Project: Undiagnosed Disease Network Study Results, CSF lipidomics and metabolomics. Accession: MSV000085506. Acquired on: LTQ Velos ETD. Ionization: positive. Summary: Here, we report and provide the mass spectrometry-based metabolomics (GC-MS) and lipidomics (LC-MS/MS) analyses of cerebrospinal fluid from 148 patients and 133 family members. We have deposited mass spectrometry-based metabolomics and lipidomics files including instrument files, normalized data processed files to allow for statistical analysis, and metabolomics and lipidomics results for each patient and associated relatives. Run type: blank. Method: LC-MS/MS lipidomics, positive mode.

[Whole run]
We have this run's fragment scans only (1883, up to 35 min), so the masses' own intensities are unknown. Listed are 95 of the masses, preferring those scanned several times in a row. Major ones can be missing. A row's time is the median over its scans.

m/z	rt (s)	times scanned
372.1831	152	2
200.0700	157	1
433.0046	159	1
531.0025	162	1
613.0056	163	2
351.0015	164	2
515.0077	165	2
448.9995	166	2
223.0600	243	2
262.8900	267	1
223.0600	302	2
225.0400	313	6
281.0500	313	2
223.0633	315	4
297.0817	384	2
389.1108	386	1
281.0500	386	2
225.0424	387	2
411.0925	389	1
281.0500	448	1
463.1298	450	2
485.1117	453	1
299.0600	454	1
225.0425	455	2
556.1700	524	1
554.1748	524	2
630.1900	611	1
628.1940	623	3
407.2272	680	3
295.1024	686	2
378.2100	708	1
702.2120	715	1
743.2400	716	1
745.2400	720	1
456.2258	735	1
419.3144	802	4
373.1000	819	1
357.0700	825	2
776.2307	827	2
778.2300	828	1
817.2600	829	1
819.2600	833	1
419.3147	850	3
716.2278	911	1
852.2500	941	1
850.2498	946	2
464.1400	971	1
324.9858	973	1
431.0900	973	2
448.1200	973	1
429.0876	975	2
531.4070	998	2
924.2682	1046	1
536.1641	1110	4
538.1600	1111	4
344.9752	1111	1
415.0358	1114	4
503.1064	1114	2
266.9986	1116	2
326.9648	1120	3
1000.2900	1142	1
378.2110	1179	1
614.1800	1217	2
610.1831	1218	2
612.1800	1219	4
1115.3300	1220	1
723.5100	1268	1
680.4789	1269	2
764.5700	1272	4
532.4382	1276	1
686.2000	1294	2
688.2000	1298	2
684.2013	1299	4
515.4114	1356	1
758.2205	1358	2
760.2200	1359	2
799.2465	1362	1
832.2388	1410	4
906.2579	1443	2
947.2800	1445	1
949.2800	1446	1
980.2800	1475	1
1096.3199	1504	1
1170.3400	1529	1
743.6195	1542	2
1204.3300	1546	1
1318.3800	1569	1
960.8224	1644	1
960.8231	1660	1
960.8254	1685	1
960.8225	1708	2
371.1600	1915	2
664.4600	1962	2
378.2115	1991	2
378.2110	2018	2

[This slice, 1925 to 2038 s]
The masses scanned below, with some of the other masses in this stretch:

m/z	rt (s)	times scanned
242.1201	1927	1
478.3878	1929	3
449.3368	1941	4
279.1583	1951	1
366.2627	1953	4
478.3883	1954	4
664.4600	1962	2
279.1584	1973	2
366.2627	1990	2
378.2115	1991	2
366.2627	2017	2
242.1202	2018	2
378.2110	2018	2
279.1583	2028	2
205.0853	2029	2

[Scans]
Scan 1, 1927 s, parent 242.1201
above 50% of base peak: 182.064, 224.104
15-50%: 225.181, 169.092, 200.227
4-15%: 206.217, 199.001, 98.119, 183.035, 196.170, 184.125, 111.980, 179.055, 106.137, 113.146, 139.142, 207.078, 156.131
Ion formula probably C12H20NO2S+. This scan alone may not settle the call. Some main peaks are unassigned, so the spectrum may be mixed.

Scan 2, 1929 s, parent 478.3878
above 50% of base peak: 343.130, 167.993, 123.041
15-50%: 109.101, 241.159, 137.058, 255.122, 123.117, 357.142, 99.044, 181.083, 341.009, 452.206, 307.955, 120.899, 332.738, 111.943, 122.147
Ion formula probably C29H52NO4+. This scan alone may not settle the call.

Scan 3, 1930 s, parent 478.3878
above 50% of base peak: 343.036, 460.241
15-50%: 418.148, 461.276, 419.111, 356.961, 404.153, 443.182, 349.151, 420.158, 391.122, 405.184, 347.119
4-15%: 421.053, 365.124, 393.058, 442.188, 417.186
Ion formula probably C29H52NO4+. This scan alone may not settle the call. Some main peaks are unassigned, so the spectrum may be mixed.

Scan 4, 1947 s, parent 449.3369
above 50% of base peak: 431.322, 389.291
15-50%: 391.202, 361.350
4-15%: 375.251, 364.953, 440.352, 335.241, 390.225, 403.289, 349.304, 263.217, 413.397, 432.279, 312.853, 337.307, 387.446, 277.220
Ion formula probably C26H45N2O4+.

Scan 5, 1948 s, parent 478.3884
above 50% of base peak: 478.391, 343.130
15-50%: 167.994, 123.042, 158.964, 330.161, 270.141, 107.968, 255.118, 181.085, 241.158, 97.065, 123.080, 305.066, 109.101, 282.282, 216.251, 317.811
Ion formula probably C29H52NO4+. This scan alone may not settle the call.

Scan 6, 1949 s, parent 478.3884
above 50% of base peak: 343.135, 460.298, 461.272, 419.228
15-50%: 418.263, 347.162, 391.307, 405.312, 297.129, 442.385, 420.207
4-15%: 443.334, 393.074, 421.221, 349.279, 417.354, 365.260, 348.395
Ion formula probably C29H52NO4+. This scan alone may not settle the call. Some main peaks are unassigned, so the spectrum may be mixed.

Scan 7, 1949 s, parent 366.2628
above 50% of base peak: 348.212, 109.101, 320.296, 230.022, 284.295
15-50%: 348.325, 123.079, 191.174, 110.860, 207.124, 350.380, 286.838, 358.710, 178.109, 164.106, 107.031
Ion formula probably C21H36NO4+. This scan alone may not settle the call.

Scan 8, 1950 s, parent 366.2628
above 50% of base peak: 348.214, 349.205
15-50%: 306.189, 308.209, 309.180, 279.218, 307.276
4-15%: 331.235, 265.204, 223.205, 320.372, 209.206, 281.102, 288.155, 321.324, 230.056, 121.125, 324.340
Ion formula probably C21H36NO4+. This scan alone may not settle the call. Some main peaks are unassigned, so the spectrum may be mixed.

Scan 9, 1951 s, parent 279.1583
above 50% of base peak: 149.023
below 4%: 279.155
C16H23O4+; most likely C16H22O4 as [M+H]+. No structure assigned. Likely class: Benzene and substituted derivatives.
Ranked candidates for C16H22O4 [M+H]+: Diisobutyl phthalate, CC(C)COC(=O)c1ccccc1C(=O)OCC(C)C, p=0.26; Dibutyl phthalate, CCCCOC(=O)c1ccccc1C(=O)OCCCC, p=0.05; Octyl hydrogen phthalate, CCCCCCCCOC(=O)c1ccccc1C(=O)O, p=0.05; something else, p=0.64
Peaks: 149.023 = C8H5O3+

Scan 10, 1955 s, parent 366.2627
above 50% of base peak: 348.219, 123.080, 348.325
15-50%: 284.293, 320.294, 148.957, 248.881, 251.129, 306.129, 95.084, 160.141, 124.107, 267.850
Ion formula probably C21H36NO4+. This scan alone may not settle the call.

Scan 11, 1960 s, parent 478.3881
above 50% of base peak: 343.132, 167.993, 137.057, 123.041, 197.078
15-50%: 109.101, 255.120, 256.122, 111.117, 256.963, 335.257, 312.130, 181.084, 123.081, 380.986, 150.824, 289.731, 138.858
Ion formula probably C29H52NO4+. This scan alone may not settle the call.

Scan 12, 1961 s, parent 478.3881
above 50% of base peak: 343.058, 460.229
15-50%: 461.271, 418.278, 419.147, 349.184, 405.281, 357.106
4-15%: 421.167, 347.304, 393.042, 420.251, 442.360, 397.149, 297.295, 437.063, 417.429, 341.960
Ion formula probably C29H52NO4+. This scan alone may not settle the call. Some main peaks are unassigned, so the spectrum may be mixed.

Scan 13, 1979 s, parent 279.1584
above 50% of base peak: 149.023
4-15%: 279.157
C16H23O4+; most likely C16H22O4 as [M+H]+. No structure assigned. Likely class: Benzene and substituted derivatives.
Ranked candidates for C16H22O4 [M+H]+: Dibutyl phthalate, CCCCOC(=O)c1ccccc1C(=O)OCCCC, p=0.26; Diisobutyl phthalate, CC(C)COC(=O)c1ccccc1C(=O)OCC(C)C, p=0.05; Octyl hydrogen phthalate, CCCCCCCCOC(=O)c1ccccc1C(=O)O, p=0.04; something else, p=0.65
Peaks: 279.157 = C16H23O4+ precursor; 149.023 = C8H5O3+

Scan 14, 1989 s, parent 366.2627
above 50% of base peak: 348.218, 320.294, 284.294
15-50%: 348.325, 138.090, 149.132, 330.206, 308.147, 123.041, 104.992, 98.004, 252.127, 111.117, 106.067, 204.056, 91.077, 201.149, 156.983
Composition C21H36NO4+; not identified further. This scan alone may not settle the call.

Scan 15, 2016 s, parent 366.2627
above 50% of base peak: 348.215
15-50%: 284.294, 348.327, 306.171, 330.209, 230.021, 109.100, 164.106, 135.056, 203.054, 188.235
Ion formula probably C21H36NO4+. This scan alone may not settle the call.

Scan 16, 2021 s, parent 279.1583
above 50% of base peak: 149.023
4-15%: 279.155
Ion formula probably C16H23O4+. Likely class: Benzene and substituted derivatives.
Ranked candidates for C16H22O4 [M+H]+: Dibutyl phthalate, CCCCOC(=O)c1ccccc1C(=O)OCCCC, p=0.15; Octyl hydrogen phthalate, CCCCCCCCOC(=O)c1ccccc1C(=O)O, p=0.05; Diisobutyl phthalate, CC(C)COC(=O)c1ccccc1C(=O)OCC(C)C, p=0.05; something else, p=0.75
Peaks: 149.023 = C8H5O3+

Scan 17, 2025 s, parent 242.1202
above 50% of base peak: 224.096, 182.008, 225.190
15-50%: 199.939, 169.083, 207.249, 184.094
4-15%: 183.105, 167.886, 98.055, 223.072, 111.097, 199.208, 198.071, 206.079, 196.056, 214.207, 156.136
Ion formula probably C12H20NO2S+. This scan alone may not settle the call. Some main peaks are unassigned, so the spectrum may be mixed.

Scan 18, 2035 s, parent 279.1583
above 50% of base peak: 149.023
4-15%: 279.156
C16H23O4+; most likely C16H22O4 as [M+H]+. No structure assigned. Likely class: Benzene and substituted derivatives.
Ranked candidates for C16H22O4 [M+H]+: Octyl hydrogen phthalate, CCCCCCCCOC(=O)c1ccccc1C(=O)O, p=0.25; Diisobutyl phthalate, CC(C)COC(=O)c1ccccc1C(=O)OCC(C)C, p=0.04; Dibutyl phthalate, CCCCOC(=O)c1ccccc1C(=O)OCCCC, p=0.04; something else, p=0.67
Peaks: 149.023 = C8H5O3+

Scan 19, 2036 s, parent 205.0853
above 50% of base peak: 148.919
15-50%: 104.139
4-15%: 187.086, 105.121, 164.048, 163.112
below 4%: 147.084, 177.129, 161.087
Ion formula probably C12H13O3+. This scan alone may not settle the call. Some main peaks are unassigned, so the spectrum may be mixed.

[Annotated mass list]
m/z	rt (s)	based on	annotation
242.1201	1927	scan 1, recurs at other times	tentatively C12H20NO2S+ (the spectrum may be mixed) (perhaps background, or a peak's tail)
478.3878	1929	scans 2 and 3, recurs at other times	tentatively C29H52NO4+ (perhaps background, or a peak's tail)
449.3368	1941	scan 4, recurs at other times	tentatively C26H45N2O4+ (perhaps background, or a peak's tail)
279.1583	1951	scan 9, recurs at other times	probably C16H22O4 [M+H]+ (perhaps background, or a peak's tail)
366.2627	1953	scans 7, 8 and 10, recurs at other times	tentatively C21H36NO4+ (perhaps background, or a peak's tail)
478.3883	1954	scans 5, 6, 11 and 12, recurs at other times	tentatively C29H52NO4+ (perhaps background, or a peak's tail)
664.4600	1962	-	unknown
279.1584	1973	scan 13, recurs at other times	probably C16H22O4 [M+H]+ (perhaps background, or a peak's tail)
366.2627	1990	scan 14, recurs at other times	probably C21H36NO4+ (perhaps background, or a peak's tail)
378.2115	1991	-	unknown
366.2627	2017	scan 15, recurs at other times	tentatively C21H36NO4+ (perhaps background, or a peak's tail)
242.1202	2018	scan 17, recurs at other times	tentatively C12H20NO2S+ (the spectrum may be mixed) (perhaps background, or a peak's tail)
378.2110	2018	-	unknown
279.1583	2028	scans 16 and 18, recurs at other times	probably C16H22O4 [M+H]+ (perhaps background, or a peak's tail)
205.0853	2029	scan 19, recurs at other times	tentatively C12H13O3+ (the spectrum may be mixed) (perhaps background, or a peak's tail)